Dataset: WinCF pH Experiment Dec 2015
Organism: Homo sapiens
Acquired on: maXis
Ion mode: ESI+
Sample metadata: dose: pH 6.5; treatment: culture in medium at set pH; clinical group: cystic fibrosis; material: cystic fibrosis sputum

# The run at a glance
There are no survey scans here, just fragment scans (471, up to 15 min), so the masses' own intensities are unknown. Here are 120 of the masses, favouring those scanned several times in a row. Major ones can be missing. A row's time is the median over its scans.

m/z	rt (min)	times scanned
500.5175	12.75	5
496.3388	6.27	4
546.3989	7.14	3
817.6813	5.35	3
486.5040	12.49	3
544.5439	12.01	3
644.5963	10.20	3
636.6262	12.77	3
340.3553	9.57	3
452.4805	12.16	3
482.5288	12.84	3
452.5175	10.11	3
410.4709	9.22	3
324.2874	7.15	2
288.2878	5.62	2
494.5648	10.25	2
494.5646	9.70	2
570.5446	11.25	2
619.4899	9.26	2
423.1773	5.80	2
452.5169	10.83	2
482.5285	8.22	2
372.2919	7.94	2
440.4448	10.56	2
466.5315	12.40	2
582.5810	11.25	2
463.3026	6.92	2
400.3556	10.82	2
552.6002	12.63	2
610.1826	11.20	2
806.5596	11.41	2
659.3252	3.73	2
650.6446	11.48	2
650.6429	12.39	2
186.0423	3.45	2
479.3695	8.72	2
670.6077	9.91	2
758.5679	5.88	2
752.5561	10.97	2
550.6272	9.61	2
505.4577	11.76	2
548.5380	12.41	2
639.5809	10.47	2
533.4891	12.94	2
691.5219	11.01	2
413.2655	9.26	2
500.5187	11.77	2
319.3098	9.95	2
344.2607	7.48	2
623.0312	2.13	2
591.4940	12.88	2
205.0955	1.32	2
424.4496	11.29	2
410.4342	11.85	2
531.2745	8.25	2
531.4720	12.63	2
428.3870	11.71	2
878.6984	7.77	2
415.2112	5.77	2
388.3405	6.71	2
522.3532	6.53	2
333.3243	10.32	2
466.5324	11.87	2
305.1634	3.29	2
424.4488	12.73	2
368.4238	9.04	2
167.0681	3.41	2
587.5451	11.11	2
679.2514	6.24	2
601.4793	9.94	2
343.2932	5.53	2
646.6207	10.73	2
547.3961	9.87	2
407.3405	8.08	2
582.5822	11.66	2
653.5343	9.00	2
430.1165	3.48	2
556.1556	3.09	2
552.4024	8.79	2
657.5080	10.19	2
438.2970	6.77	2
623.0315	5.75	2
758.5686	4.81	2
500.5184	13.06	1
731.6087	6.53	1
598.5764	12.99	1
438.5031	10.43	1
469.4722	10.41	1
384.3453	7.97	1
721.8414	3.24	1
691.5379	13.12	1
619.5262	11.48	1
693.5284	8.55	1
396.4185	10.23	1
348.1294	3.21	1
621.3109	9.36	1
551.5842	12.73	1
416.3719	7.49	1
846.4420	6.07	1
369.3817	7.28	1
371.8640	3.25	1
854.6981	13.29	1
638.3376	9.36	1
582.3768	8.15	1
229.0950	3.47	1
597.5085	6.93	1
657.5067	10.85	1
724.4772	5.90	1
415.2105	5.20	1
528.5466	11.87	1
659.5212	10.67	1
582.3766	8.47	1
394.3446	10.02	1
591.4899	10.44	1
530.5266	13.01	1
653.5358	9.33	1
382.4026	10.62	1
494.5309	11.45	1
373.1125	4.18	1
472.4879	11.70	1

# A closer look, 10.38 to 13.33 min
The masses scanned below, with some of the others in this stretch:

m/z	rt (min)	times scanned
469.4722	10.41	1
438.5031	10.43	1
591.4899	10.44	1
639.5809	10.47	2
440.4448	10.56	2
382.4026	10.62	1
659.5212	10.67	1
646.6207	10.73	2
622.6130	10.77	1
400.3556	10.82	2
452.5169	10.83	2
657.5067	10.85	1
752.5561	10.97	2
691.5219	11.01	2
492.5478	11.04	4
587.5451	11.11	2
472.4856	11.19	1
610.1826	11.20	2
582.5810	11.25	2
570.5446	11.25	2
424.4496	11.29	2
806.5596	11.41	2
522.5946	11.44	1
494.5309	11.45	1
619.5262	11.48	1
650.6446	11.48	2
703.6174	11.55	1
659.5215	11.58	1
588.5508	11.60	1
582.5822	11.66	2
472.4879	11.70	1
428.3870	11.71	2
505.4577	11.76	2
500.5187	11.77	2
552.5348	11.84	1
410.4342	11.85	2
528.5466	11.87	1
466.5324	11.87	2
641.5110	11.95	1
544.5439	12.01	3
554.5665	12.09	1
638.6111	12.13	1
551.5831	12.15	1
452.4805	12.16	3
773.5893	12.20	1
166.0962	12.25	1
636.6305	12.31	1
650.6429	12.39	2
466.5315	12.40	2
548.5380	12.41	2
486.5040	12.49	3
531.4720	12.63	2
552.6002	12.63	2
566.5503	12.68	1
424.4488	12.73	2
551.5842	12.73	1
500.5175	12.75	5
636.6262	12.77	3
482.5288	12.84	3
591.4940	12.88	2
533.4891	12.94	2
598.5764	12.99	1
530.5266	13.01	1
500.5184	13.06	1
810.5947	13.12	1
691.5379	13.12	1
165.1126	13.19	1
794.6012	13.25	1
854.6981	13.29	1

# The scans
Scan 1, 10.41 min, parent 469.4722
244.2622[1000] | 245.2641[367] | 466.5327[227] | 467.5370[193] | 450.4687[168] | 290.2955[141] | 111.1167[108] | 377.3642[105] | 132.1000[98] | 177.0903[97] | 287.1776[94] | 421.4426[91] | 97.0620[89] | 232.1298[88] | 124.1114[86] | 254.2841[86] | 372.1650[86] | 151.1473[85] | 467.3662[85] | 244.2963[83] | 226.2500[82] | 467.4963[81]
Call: Fragments with one fitting formula: 151.1473 C11H19+, 124.1114 C8H14N+, 111.1167 C8H15+.

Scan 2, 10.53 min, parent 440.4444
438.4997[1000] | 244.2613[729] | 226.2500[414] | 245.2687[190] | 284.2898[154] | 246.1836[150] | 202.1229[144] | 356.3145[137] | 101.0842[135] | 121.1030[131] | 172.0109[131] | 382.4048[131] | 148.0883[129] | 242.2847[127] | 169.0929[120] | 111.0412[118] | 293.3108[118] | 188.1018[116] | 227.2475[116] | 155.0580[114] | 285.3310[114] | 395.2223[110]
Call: Tentative composition C28H58NO2+. Some main peaks are unassigned, so the spectrum may be mixed.

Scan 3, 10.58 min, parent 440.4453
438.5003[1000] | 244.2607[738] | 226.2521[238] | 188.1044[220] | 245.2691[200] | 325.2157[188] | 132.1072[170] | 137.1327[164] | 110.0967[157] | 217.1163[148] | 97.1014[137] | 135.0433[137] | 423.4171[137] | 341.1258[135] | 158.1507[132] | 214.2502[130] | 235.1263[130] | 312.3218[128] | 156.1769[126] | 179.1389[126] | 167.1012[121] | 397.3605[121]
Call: Fragments with one fitting formula: 137.1327 C10H17+, 110.0967 C7H12N+, 97.1014 C7H13+.

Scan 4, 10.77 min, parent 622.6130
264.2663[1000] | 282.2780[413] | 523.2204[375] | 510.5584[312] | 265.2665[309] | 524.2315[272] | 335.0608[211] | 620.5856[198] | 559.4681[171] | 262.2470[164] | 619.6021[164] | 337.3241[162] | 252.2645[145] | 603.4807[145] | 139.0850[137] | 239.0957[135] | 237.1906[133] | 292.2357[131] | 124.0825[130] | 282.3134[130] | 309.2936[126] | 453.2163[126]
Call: ceramide; Cer 18:1;O2/22:0; C40H79NO3; [M+H]+.
Peak assignments: 264.2663 C18H34N+ | 282.2780 C18H36NO+ | 282.3134 C19H40N+ | 510.5584 C34H72NO+ (C6H8O2 lost)

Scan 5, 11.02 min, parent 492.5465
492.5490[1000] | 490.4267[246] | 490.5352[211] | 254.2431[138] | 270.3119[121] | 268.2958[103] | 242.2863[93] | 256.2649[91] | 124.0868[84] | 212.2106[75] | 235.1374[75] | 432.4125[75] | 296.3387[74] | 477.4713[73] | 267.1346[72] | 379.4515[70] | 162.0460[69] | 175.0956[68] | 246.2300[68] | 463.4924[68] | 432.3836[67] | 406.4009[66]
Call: Tentative composition C34H70N+. This ion alone may not settle the call.

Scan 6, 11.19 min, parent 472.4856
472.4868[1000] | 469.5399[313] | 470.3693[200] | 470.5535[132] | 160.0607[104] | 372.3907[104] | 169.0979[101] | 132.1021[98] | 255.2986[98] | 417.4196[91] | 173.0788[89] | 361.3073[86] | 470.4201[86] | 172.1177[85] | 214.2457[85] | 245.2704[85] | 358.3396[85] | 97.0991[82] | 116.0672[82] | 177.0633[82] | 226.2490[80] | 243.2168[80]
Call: Fragments with one fitting formula: 172.1177 C6H14N5O+, 132.1021 C6H14NO2+.

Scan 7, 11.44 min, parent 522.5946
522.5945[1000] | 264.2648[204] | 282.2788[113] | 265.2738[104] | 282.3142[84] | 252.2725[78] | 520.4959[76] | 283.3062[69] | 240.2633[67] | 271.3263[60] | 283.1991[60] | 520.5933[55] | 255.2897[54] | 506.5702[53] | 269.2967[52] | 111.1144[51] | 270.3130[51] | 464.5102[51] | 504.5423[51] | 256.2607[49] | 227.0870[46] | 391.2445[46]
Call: Tentative composition C36H76N+.

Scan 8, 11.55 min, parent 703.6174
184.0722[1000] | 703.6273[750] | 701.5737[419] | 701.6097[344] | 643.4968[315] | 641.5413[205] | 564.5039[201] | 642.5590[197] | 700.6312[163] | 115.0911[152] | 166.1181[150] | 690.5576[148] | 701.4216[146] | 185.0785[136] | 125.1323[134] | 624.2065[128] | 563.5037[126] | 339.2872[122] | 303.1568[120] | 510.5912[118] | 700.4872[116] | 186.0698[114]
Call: Fragments with one fitting formula: 125.1323 C9H17+.

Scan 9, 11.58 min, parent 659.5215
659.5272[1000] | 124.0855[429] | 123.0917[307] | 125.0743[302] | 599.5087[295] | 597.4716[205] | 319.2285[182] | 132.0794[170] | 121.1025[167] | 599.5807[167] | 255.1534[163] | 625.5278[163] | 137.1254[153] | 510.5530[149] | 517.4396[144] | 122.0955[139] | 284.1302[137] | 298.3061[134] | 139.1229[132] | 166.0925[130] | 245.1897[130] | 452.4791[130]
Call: Fragments with one fitting formula: 139.1229 C8H15N2+, 123.0917 C7H11N2+, 122.0955 C8H12N+.

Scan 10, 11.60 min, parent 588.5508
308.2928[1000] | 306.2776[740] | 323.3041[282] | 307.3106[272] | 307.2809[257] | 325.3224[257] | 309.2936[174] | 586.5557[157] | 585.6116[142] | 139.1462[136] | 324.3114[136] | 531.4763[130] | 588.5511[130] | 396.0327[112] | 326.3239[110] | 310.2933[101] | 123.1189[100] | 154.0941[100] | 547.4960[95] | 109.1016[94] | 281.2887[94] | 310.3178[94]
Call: Likely formula C38H70N2O2 ([M+H]+, ion C38H71N2O2+). What was isolated is the M+1 isotope of that ion. Estimated probability 0.71.

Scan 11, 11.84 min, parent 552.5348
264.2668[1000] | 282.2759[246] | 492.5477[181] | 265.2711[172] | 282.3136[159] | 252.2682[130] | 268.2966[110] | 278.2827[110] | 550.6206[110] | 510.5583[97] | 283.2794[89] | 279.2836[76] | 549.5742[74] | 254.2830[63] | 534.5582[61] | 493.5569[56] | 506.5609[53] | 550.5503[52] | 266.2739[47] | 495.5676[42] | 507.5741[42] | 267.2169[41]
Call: Lipid: Cer 18:1;O2/17:0 (C35H69NO3, [M+H]+).
Peak assignments: 252.2682 C17H34N+ | 254.2830 C17H36N+ | 264.2668 C18H34N+ | 278.2827 C19H36N+ | 282.3136 C19H40N+

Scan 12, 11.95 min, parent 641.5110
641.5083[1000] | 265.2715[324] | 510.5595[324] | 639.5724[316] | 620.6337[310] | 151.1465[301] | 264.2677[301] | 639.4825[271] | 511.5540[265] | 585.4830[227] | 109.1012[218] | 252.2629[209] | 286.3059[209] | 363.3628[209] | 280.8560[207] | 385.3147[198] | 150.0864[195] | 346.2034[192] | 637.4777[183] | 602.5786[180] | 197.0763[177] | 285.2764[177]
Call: Tentative composition C41H69O5+. Some main peaks are unassigned, so the spectrum may be mixed.

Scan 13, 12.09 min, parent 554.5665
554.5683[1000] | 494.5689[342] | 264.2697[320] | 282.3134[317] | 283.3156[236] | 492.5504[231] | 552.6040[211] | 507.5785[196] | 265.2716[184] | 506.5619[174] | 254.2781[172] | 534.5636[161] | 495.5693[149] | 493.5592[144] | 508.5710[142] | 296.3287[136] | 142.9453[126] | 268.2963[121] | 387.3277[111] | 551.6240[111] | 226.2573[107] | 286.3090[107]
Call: Mass differences fit HF to 534.5636, CH4S to 506.5619.

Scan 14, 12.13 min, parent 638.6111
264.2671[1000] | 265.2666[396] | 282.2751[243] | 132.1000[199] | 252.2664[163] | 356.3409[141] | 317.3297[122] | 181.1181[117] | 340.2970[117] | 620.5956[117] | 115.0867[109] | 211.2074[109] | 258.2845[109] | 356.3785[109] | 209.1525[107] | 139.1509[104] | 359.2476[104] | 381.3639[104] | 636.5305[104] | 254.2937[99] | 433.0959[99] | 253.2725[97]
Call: Fragments with one fitting formula: 115.0867 C5H11N2O+.

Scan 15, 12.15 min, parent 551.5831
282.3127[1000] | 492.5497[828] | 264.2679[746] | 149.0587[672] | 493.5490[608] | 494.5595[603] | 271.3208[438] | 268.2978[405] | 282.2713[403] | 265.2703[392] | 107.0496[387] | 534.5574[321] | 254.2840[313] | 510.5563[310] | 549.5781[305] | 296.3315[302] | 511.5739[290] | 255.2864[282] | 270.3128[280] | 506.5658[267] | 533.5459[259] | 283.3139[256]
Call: Mass differences fit NH3 to 534.5574. Formula candidates: C36H75N2O+ 0.57. If right, neutral C36H74N2O, [M+H]+. Assuming C36H75N2O+: assigned ions: 534.5574 C36H72NO+, 510.5563 C34H72NO+, 506.5658 C35H72N+, 492.5497 C34H70N+, 296.3315 C20H42N+, 282.3127 C19H40N+, 270.3128 C18H40N+, 268.2978 C18H38N+, 264.2679 C18H34N+, 254.2840 C17H36N+.

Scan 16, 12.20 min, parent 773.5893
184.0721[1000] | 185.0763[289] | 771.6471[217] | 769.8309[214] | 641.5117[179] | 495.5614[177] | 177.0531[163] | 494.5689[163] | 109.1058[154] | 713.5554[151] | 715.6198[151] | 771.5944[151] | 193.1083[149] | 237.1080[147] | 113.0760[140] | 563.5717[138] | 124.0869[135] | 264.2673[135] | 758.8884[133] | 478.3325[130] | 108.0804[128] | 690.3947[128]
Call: Fragments with one fitting formula: 108.0804 C7H10N+.

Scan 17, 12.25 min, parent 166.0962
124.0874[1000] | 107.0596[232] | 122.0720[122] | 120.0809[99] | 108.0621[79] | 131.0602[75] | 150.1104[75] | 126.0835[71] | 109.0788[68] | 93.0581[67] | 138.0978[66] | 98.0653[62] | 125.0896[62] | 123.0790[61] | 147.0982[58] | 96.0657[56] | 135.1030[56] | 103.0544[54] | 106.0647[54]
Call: Likely formula C8H11N3O ([M+H]+, ion C8H12N3O+). Estimated probability 0.91.
Peak assignments: 106.0647 C7H8N+ (CH4N2O lost) | 107.0596 C6H7N2+ (C2H5NO lost) | 124.0874 C6H10N3+ (C2H2O lost) | 131.0602 C8H7N2+ (H2O + NH3 lost)
Chance of each structure for C8H11N3O [M+H]+: N-(4,6-dimethylpyrimidin-2-yl)acetamide, CC(=O)Nc1nc(C)cc(C)n1: 0.15 | other: 0.85

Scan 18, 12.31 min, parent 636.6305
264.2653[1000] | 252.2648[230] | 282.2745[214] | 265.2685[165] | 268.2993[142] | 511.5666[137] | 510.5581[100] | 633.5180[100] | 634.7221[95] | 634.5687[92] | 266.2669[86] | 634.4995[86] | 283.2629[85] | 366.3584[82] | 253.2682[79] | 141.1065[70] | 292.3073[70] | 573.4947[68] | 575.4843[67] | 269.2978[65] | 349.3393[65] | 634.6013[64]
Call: Unassigned.

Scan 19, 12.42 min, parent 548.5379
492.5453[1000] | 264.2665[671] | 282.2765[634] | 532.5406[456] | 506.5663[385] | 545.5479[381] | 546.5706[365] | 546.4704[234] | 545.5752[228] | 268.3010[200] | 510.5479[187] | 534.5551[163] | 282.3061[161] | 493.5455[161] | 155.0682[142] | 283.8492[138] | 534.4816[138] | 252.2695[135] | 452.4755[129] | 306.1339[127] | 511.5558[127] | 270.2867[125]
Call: Level 3: Cer 18:1;O2/18:0 | C36H71NO3 | [M+H-H2O]+. Double-bond positions are not determined.
Peak assignments: 264.2665 C18H34N+ | 282.2765 C18H36NO+ | 492.5453 C34H70N+ (C2O2 lost)

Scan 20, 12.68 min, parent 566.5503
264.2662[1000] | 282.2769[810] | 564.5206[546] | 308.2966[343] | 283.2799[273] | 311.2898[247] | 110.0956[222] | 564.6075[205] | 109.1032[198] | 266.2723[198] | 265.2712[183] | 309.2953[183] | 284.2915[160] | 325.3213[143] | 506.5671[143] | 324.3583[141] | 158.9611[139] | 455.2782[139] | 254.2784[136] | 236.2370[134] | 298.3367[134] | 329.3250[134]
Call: [M+H]+ of Cer 18:1;O2/18:0, C36H71NO3 (rule-based lipid annotation).
Peak assignments: 110.0956 C7H12N+ | 236.2370 C16H30N+ | 264.2662 C18H34N+ | 282.2769 C18H36NO+

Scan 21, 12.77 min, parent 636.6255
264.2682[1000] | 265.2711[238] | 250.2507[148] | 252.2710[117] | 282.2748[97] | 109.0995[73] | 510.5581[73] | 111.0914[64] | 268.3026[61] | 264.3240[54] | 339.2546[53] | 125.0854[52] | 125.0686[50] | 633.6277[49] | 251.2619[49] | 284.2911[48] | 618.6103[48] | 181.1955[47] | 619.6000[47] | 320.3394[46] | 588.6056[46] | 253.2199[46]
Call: Likely formula C41H81NO3 ([M+H]+, ion C41H82NO3+). Estimated probability 0.94. Likely class: Sphingolipids.
Peak assignments: 181.1955 C13H25+ | 250.2507 C17H32N+ | 264.2682 C18H34N+ | 510.5581 C34H72NO+ (C7H10O2 lost) | 588.6056 C40H78NO+ (CH4O2 lost) | 619.6000 C41H79O3+ (NH3 lost)

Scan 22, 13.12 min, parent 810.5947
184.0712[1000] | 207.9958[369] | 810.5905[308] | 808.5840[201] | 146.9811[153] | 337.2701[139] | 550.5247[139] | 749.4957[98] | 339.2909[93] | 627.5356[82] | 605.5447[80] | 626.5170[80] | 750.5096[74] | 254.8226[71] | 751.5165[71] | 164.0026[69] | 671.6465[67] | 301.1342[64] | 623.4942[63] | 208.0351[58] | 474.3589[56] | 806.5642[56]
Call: Tentative composition C46H85NO8P+. Estimated probability 0.88. Likely class: Glycerophospholipids.
Peak assignments: 208.0351 C6H11NO5P+ | 337.2701 C21H37O3+ | 474.3589 C29H48NO4+ | 605.5447 C39H73O4+ | 623.4942 C34H72O7P+ (C12H13NO lost)

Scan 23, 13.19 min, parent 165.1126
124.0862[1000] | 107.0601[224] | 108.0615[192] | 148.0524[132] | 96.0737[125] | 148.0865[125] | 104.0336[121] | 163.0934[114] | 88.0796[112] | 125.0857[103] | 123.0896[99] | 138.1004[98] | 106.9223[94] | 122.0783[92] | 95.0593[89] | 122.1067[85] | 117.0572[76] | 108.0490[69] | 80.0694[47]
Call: The ion is C8H13N4+. Estimated probability 0.91.
Peak assignments: 95.0593 C5H7N2+ (C3H6N2 lost) | 107.0601 C6H7N2+ (C2H6N2 lost) | 124.0862 C6H10N3+ (C2H3N lost) | 148.0865 C8H10N3+ (NH3 lost)

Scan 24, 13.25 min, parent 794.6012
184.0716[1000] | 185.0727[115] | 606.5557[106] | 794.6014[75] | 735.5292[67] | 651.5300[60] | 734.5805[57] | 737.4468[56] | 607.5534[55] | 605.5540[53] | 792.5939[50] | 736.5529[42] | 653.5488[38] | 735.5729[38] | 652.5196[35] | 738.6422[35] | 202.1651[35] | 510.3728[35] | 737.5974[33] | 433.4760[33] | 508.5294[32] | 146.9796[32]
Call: Likely formula C46H84NO7P ([M+H]+, ion C46H85NO7P+). Estimated probability 0.93. Likely class: Glycerophospholipids.
Peak assignments: 184.0716 C5H15NO4P+ | 734.5805 C44H81NO5P+ (C2H4O2 lost) | 735.5292 C43H76O7P+ (C3H9N lost) | 794.6014 C46H85NO7P+ precursor

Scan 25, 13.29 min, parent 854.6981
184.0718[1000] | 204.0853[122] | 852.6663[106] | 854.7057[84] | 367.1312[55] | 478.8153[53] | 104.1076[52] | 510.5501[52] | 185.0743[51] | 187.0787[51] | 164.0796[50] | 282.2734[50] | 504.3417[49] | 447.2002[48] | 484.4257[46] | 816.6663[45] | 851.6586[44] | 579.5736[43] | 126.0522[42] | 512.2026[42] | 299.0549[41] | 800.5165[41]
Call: [M+H]+ of PC O-42:3, C50H96NO7P (rule-based lipid annotation).
Peak assignments: 104.1076 C5H14NO+ | 184.0718 C5H15NO4P+ | 504.3417 C26H51NO6P+ | 854.7057 C50H97NO7P+ precursor

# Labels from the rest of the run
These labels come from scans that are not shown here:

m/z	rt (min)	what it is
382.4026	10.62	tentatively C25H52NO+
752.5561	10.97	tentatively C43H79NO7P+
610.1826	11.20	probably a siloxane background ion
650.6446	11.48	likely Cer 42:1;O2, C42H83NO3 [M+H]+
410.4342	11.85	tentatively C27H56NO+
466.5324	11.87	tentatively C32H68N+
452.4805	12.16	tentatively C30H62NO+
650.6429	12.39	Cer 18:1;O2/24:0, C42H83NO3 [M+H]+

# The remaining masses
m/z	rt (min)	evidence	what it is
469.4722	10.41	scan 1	unlabelled
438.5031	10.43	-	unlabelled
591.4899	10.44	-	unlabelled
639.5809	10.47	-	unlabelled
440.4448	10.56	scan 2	tentatively C28H58NO2+ (the spectrum may be mixed)
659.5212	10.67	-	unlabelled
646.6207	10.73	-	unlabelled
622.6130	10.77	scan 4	Cer 18:1;O2/22:0, C40H79NO3 [M+H]+
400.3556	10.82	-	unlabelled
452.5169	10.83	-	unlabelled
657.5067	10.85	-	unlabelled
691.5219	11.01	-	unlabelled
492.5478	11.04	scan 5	tentatively C34H70N+
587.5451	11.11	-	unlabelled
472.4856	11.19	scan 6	unlabelled
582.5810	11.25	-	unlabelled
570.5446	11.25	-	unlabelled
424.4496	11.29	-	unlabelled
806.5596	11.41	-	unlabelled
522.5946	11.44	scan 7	tentatively C36H76N+
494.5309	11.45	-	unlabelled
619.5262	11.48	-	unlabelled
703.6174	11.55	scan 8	unlabelled
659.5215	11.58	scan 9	unlabelled
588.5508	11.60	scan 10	perhaps an isotope peak of C38H71N2O2+
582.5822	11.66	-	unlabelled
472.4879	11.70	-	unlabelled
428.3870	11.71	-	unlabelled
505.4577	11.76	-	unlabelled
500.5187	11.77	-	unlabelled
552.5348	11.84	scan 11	Cer 18:1;O2/17:0, C35H69NO3 [M+H]+
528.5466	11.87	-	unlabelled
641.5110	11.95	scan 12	tentatively C41H69O5+ (the spectrum may be mixed)
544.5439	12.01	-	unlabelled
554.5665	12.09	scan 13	unlabelled
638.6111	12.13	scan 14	unlabelled
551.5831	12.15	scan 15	unlabelled
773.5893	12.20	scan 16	unlabelled
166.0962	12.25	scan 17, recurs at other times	probably C8H11N3O [M+H]+ (perhaps background, or a peak's tail)
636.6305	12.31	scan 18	unlabelled
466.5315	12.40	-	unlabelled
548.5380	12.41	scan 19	Cer 18:1;O2/18:0, C36H71NO3 [M+H-H2O]+
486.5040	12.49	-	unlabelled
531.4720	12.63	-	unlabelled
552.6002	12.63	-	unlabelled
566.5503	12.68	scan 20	Cer 18:1;O2/18:0, C36H71NO3 [M+H]+
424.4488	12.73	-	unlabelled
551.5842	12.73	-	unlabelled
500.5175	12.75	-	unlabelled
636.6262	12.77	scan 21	probably C41H81NO3 [M+H]+
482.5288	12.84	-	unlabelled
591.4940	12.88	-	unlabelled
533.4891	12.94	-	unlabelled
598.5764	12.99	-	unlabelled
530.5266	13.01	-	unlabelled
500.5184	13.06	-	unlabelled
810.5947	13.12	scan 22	tentatively C46H85NO8P+
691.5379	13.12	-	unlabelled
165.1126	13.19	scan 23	C8H13N4+
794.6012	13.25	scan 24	probably C46H84NO7P [M+H]+
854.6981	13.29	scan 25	PC O-42:3, C50H96NO7P [M+H]+